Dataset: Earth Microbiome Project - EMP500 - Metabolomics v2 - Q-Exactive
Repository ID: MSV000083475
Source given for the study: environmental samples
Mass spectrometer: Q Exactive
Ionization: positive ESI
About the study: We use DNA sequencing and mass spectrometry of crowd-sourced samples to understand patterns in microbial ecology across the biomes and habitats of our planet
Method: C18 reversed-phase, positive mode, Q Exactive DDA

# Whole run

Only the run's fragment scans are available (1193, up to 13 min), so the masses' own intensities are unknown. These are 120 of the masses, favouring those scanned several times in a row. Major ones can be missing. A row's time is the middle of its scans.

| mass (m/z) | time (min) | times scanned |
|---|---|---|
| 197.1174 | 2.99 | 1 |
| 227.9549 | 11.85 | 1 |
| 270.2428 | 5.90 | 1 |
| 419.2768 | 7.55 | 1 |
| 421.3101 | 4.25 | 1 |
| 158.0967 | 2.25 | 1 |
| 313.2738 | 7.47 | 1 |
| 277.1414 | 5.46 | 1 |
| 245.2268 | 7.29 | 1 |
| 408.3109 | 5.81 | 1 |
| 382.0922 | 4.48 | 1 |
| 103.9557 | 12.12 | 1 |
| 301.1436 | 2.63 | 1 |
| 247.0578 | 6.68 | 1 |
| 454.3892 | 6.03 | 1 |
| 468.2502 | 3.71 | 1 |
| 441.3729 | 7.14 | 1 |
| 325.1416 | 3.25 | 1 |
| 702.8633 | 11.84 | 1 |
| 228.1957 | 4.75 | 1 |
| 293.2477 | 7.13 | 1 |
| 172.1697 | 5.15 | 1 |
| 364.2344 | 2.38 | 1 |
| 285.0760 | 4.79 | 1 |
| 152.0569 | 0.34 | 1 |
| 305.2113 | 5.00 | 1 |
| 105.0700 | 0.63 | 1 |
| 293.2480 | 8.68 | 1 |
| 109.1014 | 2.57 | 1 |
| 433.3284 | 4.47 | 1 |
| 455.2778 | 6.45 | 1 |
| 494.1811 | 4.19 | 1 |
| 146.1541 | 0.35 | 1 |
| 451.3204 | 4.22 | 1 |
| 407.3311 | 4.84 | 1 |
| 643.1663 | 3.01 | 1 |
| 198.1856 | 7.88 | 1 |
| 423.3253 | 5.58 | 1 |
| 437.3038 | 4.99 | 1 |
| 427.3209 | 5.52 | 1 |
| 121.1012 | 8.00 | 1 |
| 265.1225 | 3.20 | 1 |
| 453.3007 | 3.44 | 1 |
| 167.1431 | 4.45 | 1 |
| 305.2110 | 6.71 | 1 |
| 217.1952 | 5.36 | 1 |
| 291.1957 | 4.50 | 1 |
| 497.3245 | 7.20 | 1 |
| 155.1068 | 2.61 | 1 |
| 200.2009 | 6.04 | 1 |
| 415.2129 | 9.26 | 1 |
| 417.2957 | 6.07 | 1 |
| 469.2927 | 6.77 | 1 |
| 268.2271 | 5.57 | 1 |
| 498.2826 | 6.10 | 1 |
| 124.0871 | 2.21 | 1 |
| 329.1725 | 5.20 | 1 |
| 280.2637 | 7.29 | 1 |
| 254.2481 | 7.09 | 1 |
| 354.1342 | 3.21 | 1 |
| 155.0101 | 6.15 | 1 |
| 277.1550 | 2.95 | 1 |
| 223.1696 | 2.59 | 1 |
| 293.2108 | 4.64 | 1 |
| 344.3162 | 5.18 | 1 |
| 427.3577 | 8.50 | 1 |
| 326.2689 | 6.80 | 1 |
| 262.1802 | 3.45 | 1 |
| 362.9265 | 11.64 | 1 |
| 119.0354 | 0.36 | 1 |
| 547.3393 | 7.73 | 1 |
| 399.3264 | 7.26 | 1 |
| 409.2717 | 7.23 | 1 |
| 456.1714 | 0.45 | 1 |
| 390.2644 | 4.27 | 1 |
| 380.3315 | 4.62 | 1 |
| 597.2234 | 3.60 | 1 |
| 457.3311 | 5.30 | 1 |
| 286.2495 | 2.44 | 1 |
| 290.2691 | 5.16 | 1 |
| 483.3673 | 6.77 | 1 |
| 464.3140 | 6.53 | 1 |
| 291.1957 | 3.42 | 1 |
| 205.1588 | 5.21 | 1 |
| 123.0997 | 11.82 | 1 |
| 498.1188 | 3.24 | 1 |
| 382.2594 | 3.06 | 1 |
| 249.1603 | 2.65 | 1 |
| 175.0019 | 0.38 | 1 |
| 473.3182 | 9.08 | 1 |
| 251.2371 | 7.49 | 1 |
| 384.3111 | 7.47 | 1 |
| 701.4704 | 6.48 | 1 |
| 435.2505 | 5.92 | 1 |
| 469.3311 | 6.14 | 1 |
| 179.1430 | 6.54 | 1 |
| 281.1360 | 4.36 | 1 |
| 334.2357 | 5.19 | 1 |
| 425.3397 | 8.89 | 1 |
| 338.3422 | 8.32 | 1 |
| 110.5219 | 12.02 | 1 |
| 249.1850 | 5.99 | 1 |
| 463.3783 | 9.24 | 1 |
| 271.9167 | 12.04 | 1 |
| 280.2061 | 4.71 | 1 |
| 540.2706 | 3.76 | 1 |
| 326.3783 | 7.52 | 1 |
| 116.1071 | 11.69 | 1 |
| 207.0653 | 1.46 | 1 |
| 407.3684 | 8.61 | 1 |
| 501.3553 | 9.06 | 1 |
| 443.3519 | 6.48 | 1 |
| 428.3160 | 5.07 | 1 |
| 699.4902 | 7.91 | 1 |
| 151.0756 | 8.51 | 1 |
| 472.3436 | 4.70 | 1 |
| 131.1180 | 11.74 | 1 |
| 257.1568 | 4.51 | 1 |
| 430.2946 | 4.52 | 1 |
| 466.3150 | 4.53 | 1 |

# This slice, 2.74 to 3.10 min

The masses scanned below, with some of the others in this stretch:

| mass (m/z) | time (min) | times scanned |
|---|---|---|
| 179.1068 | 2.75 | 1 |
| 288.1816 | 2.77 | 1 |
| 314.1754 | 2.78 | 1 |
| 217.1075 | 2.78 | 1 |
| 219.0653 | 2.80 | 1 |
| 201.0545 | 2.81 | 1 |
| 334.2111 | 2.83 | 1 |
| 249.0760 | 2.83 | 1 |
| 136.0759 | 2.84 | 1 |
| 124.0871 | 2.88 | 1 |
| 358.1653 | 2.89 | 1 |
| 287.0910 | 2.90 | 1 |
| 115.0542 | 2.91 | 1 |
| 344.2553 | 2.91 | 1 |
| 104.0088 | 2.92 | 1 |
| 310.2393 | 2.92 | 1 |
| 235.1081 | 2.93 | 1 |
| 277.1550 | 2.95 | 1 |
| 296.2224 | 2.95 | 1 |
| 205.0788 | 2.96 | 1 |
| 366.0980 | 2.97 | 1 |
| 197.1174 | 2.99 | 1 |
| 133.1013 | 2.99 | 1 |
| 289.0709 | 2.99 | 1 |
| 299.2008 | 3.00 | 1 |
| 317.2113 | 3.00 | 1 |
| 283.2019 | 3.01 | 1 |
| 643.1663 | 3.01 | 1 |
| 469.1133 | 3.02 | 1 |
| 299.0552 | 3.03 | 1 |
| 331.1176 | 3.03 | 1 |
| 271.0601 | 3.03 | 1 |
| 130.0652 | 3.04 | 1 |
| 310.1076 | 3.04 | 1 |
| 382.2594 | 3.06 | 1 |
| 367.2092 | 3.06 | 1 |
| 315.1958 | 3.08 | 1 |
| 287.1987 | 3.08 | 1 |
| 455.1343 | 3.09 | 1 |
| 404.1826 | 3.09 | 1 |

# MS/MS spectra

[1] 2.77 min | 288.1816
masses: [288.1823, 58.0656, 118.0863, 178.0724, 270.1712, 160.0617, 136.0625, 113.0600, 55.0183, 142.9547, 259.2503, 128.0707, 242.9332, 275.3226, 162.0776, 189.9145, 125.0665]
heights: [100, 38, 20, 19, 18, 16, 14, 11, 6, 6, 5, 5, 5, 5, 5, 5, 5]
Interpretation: Tentative composition C14H26NO5+. This scan alone may not settle the call.

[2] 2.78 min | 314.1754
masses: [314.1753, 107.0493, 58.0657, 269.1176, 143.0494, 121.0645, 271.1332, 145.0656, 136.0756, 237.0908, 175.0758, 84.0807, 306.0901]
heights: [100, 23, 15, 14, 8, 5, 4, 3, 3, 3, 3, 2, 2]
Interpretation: [M]+ of C19H24NO3. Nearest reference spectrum Lotusine, COc1cc2c(cc1O)CC[N+](C)(C)C2Cc1ccc(O)cc1; the fit is partial, so an isomer is as likely. The spectrum does not separate it from Magnocurarine (COc1cc2c(cc1O)C(Cc1ccc(O)cc1)[N+](C)(C)CC2).
Peaks:
  58.0657 C3H8N+
  107.0493 C7H7O+
  121.0645 C8H9O+ loss of C11H15NO2
  143.0494 C10H7O+ loss of C9H17NO2
  145.0656 C10H9O+ loss of C9H15NO2
  175.0758 C11H11O2+ loss of C8H13NO
  237.0908 C16H13O2+
  269.1176 C17H17O3+ loss of C2H7N
  271.1332 C17H19O3+ loss of C2H5N
  314.1753 C19H24NO3+ precursor

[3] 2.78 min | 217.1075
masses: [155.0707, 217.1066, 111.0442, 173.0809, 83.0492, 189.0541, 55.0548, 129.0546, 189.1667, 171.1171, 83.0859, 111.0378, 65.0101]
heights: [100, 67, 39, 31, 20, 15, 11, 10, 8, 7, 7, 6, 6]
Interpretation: C10H17O5+; most likely C10H16O5 as [M+H]+. No structure assigned.
Peaks:
  55.0548 C4H7+ loss of C6H10O5
  83.0492 C5H7O+ loss of C5H10O4
  83.0859 C6H11+ loss of C4H6O5
  111.0442 C6H7O2+ loss of C4H10O3
  129.0546 C6H9O3+ loss of C4H8O2
  155.0707 C8H11O3+ loss of C2H6O2
  173.0809 C8H13O4+ loss of C2H4O
  217.1066 C10H17O5+ precursor

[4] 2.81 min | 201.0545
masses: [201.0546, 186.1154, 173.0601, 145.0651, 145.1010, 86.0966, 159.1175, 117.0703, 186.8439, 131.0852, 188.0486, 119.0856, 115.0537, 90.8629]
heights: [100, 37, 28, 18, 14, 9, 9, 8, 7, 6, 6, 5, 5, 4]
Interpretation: Losses from the precursor: CO to 173.0601, C3H2O3 to 115.0537. Fragments with one fitting formula: 117.0703 C9H9+. No formula scored well. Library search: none.

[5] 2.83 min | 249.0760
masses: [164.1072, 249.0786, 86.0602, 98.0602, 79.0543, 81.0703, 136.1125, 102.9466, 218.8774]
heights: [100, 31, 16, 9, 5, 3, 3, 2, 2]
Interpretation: Ion formula C13H13O5+; adduct and structure open. This scan alone may not settle the call. Much of the strong signal is not assigned to this ion.

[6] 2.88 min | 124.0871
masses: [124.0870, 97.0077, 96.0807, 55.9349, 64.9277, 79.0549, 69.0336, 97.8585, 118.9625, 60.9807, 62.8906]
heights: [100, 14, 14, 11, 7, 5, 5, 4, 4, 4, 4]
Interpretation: Tentative composition C6H10N3+. This scan alone may not settle the call.

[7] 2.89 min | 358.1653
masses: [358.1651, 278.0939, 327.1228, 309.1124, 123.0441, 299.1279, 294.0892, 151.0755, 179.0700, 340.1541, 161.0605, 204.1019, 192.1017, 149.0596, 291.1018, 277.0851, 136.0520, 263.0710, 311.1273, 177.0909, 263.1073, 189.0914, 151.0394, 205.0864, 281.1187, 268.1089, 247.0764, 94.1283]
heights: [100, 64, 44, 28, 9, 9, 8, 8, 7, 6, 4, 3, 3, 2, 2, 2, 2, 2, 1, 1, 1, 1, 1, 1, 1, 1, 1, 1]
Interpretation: Ion formula C20H24NO5+; adduct and structure open.
Peaks:
  123.0441 C7H7O2+
  151.0755 C9H11O2+
  161.0605 C10H9O2+ loss of C10H15NO3
  179.0700 C10H11O3+ loss of C10H13NO2
  204.1019 C12H14NO2+ loss of C8H10O3
  278.0939 C18H14O3+•
  294.0892 C18H14O4+•
  299.1279 C18H19O4+ loss of C2H5NO
  309.1124 C19H17O4+
  327.1228 C19H19O5+ loss of CH5N
  340.1541 C20H22NO4+ loss of H2O
  358.1651 C20H24NO5+ precursor

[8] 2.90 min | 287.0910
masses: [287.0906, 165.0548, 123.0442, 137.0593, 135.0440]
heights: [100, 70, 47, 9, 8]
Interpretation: C16H15O5+; most likely C16H14O5 as [M+H]+. No structure assigned.
Peaks:
  123.0442 C7H7O2+ loss of C9H8O3
  135.0440 C8H7O2+ loss of C8H8O3
  137.0593 C8H9O2+ loss of C8H6O3
  165.0548 C9H9O3+ loss of C7H6O2
  287.0906 C16H15O5+ precursor

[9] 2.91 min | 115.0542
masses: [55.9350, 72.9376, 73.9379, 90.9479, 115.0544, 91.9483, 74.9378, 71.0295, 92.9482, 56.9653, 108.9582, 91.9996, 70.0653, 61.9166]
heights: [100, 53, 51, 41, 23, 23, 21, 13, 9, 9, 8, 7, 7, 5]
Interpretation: Likely inorganic or metal-containing ion.

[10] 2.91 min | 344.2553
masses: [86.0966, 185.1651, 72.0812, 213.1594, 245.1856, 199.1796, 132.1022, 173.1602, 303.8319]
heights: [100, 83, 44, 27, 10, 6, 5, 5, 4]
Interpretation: C17H34N3O4+; most likely C17H33N3O4 as [M+H]+. No structure assigned. Class: Polypeptides.
Peaks:
  72.0812 C4H10N+
  86.0966 C5H12N+
  132.1022 C6H14NO2+
  185.1651 C10H21N2O+ loss of C7H13NO3
  199.1796 C11H23N2O+ loss of C6H11NO3
  213.1594 C11H21N2O2+ loss of C6H13NO2
  245.1856 C12H25N2O3+ loss of C5H9NO
Possible structures for C17H33N3O4 [M+H]+ (probability):
  Val-Ile-Ile, CCC(C)C(NC(=O)C(NC(=O)C(N)C(C)C)C(C)CC)C(=O)O: 0.06
  Val-Ile-Leu, CCC(C)C(NC(=O)C(N)C(C)C)C(=O)NC(CC(C)C)C(=O)O: 0.04
  Val-Leu-Ile, CCC(C)C(NC(=O)C(CC(C)C)NC(=O)C(N)C(C)C)C(=O)O: 0.03
  other: 0.87

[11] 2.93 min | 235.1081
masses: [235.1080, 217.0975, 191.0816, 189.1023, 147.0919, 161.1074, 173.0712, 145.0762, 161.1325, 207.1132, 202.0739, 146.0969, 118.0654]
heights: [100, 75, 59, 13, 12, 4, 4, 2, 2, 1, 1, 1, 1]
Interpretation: Tentatively 4-(2-hydroxyethyl)-6,7-dimethyl-1H-quinoxaline-2,3-dione, Cc1cc2[nH]c(=O)c(=O)n(CCO)c2cc1C (C12H14N2O3, [M+H]+).
Peaks:
  147.0919 C9H11N2+ loss of C3H4O3
  161.1074 C10H13N2+ loss of C2H2O3
  173.0712 C10H9N2O+ loss of C2H6O2
  189.1023 C11H13N2O+ loss of CH2O2
  191.0816 C10H11N2O2+ loss of C2H4O
  217.0975 C12H13N2O2+ loss of H2O
  235.1080 C12H15N2O3+ precursor
Possible structures for C12H14N2O3 [M+H]+ (probability):
  4-(2-hydroxyethyl)-6,7-dimethyl-1H-quinoxaline-2,3-dione, Cc1cc2[nH]c(=O)c(=O)n(CCO)c2cc1C: 0.56
  other: 0.44

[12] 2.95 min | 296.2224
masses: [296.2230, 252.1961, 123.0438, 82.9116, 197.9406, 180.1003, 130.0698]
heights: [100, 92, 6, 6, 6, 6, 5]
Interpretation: Tentative composition C17H30NO3+.
Peaks:
  123.0438 C7H7O2+ loss of C10H23NO
  252.1961 C15H26NO2+ loss of C2H4O
  296.2230 C17H30NO3+ precursor

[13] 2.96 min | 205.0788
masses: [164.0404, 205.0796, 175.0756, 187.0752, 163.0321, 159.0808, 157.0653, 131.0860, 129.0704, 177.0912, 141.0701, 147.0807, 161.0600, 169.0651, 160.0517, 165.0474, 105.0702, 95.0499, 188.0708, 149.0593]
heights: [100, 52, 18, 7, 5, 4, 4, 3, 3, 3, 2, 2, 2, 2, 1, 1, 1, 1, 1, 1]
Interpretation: Tentative composition C11H13N2S+. The call may need more than this one scan.
Peaks:
  163.0321 C8H7N2S+ loss of C3H6
  164.0404 C8H8N2S+•
  205.0796 C11H13N2S+ precursor
Possible structures for C11H12N2S [M+H]+ (probability):
  1-methyl-2-prop-2-enylsulfanylbenzimidazole, C=CCSc1nc2ccccc2n1C: 0.11
  other: 0.89

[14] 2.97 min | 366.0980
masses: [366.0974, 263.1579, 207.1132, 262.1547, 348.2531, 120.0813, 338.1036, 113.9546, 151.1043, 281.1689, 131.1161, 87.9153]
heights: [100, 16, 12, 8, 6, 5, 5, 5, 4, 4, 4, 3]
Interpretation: Losses from the precursor: CO to 338.1036. Fragments with one fitting formula: 120.0813 C8H10N+. Often a marker: 120.0813 (phenylalanine immonium); isomers are possible. No formula scored well. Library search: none.

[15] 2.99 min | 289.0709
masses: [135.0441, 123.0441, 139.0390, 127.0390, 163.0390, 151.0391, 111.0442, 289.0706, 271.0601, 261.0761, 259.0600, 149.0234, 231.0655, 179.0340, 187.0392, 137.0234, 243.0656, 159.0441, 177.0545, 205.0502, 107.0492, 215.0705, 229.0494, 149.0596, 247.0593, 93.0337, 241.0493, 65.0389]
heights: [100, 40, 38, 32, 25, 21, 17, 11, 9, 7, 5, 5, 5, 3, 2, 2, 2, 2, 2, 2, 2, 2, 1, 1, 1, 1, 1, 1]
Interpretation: Level 3: related to the [M+H]+ ion of Dihydrodaidzein, O=C1c2ccc(O)cc2OCC1c1ccc(O)cc1, with +O2 (+31.9898 Da). 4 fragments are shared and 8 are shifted. That gives C15H12O6 ([M+H]+). The link is tentative.
Peaks:
  107.0492 C7H7O+ loss of C8H6O5
  111.0442 C6H7O2+ loss of C9H6O4
  123.0441 C7H7O2+ loss of C8H6O4
  127.0390 C6H7O3+ loss of C9H6O3
  135.0441 C8H7O2+ loss of C7H6O4
  137.0234 C7H5O3+ loss of C8H8O3
  139.0390 C7H7O3+ loss of C8H6O3
  151.0391 C8H7O3+ loss of C7H6O3
  163.0390 C9H7O3+ loss of C6H6O3
  179.0340 C9H7O4+ loss of C6H6O2
  215.0705 C13H11O3+ loss of C2H2O3
  229.0494 C13H9O4+ loss of C2H4O2
  231.0655 C13H11O4+ loss of C2H2O2
  243.0656 C14H11O4+ loss of CH2O2
  259.0600 C14H11O5+ loss of CH2O
  261.0761 C14H13O5+ loss of CO
  271.0601 C15H11O5+ loss of H2O
  289.0706 C15H13O6+ precursor

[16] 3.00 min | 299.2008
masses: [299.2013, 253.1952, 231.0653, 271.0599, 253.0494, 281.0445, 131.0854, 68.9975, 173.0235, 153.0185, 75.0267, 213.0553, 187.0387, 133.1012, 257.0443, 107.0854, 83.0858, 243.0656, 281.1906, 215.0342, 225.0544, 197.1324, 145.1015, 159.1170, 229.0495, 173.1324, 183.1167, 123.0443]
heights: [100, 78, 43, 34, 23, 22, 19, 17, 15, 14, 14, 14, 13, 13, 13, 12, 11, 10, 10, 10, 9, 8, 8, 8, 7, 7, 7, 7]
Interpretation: Ion formula C20H27O2+; adduct and structure open.

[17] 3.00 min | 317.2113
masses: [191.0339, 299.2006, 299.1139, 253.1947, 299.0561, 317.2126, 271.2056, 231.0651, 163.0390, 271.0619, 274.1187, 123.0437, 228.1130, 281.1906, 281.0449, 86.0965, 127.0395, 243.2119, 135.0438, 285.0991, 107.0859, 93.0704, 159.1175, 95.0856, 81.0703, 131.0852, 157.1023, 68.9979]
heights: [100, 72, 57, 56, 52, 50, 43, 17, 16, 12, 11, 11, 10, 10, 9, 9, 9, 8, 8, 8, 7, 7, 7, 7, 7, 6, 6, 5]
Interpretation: Ion formula C20H29O3+; adduct and structure open.

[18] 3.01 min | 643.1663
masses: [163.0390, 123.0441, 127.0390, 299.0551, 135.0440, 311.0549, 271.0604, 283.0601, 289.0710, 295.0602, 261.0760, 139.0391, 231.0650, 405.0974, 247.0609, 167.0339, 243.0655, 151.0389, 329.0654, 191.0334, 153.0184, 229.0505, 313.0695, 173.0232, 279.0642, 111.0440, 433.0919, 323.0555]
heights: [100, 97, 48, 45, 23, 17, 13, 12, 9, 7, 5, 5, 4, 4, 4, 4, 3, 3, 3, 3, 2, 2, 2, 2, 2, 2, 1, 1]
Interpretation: C31H31O15+; most likely C31H30O15 as [M+H]+. No structure assigned.
Peaks:
  123.0441 C7H7O2+
  127.0390 C6H7O3+
  135.0440 C8H7O2+
  139.0391 C7H7O3+
  163.0390 C9H7O3+
  231.0650 C13H11O4+
  247.0609 C13H11O5+
  261.0760 C14H13O5+
  271.0604 C15H11O5+
  283.0601 C16H11O5+
  289.0710 C15H13O6+
  295.0602 C17H11O5+
  299.0551 C16H11O6+
  311.0549 C17H11O6+
  405.0974 C23H17O7+

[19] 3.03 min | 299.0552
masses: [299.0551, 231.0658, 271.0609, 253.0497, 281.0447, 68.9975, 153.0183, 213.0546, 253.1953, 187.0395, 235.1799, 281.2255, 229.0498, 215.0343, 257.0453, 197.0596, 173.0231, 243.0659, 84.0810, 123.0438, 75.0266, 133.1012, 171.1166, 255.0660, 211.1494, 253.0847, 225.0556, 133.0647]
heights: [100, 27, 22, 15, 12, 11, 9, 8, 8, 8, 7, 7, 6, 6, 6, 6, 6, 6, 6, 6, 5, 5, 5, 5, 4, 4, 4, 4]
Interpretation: Level 4: C16H11O6+.
Peaks:
  68.9975 C3HO2+
  153.0183 C7H5O4+ loss of C9H6O2
  187.0395 C11H7O3+ loss of C5H4O3
  197.0596 C13H9O2+ loss of C3H2O4
  213.0546 C13H9O3+ loss of C3H2O3
  215.0343 C12H7O4+ loss of C4H4O2
  225.0556 C14H9O3+ loss of C2H2O3
  229.0498 C13H9O4+ loss of C3H2O2
  243.0659 C14H11O4+ loss of C2O2
  253.0497 C15H9O4+ loss of CH2O2
  255.0660 C15H11O4+ loss of CO2
  257.0453 C14H9O5+ loss of C2H2O
  271.0609 C15H11O5+ loss of CO
  281.0447 C16H9O5+ loss of H2O
  299.0551 C16H11O6+ precursor

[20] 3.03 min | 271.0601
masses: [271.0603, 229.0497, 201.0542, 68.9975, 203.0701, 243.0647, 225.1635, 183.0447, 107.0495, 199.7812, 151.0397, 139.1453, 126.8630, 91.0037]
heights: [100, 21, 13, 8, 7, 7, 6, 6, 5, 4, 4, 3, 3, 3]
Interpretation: Ion formula C15H11O5+; adduct and structure open.
Peaks:
  68.9975 C3HO2+
  107.0495 C7H7O+ loss of C8H4O4
  151.0397 C8H7O3+ loss of C7H4O2
  183.0447 C12H7O2+ loss of C3H4O3
  201.0542 C12H9O3+ loss of C3H2O2
  229.0497 C13H9O4+ loss of C2H2O
  243.0647 C14H11O4+ loss of CO
  271.0603 C15H11O5+ precursor

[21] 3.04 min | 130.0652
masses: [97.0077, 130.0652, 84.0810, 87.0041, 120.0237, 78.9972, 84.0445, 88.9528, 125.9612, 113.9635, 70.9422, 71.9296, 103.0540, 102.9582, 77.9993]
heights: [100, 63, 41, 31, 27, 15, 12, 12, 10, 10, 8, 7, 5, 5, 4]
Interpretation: Tentative composition C9H8N+. This scan alone may not settle the call. Much of the strong signal is not assigned to this ion.

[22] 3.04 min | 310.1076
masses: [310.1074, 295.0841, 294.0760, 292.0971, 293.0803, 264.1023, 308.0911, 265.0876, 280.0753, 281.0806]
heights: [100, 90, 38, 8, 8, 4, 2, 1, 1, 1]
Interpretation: Ion formula C18H16NO4+; adduct and structure open.
Peaks:
  264.1023 C17H14NO2+ loss of CH2O2
  292.0971 C18H14NO3+ loss of H2O
  293.0803 C18H13O4+ loss of NH3
  294.0760 C17H12NO4+ loss of CH4
  295.0841 C17H13NO4+•
  310.1074 C18H16NO4+ precursor

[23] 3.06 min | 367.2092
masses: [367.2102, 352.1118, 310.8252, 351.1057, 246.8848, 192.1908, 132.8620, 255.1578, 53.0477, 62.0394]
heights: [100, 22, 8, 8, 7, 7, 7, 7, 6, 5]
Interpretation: Tentative composition C18H32NaO6+. This scan alone may not settle the call.

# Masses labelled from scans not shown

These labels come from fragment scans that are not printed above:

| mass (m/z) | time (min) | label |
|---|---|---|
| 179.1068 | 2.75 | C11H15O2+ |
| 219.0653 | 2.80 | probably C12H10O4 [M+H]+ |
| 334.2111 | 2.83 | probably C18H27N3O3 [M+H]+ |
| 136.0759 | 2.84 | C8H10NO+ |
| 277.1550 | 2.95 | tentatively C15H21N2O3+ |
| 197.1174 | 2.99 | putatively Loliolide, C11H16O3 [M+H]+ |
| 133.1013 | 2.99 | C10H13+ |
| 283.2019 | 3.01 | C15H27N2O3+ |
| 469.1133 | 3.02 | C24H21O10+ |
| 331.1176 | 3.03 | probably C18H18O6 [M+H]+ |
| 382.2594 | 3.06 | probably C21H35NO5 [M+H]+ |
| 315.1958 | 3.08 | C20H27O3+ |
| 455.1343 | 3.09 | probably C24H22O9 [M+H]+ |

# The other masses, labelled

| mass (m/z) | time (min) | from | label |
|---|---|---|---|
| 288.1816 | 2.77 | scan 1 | tentatively C14H26NO5+ |
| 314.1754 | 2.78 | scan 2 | tentatively Lotusine or an isomer, C19H24NO3 [M]+ |
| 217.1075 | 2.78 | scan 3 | probably C10H16O5 [M+H]+ |
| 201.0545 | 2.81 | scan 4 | unknown |
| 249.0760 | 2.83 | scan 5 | probably C13H13O5+ (the spectrum may be mixed) |
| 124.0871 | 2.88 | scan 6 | tentatively C6H10N3+ |
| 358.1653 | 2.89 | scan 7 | C20H24NO5+ |
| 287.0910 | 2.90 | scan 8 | probably C16H14O5 [M+H]+ |
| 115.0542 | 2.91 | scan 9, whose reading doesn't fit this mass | unknown |
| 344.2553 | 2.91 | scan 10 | probably C17H33N3O4 [M+H]+ |
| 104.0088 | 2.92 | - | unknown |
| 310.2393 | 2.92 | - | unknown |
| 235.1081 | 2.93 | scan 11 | tentatively 4-(2-hydroxyethyl)-6,7-dimethyl-1H-quinoxaline-2,3-dione, C12H14N2O3 [M+H]+ |
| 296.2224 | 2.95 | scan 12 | tentatively C17H30NO3+ |
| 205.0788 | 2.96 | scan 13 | tentatively C11H13N2S+ |
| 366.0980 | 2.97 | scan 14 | unknown |
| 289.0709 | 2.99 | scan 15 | probably C15H12O6 [M+H]+ |
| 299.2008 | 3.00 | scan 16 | probably C20H27O2+ |
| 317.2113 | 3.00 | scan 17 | probably C20H29O3+ |
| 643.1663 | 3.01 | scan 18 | probably C31H30O15 [M+H]+ |
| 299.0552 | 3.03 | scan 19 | C16H11O6+ |
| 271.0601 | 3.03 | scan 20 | C15H11O5+ |
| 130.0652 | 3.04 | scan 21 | tentatively C9H8N+ (the spectrum may be mixed) |
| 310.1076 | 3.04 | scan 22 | C18H16NO4+ |
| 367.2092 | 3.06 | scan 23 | tentatively C18H32NaO6+ |
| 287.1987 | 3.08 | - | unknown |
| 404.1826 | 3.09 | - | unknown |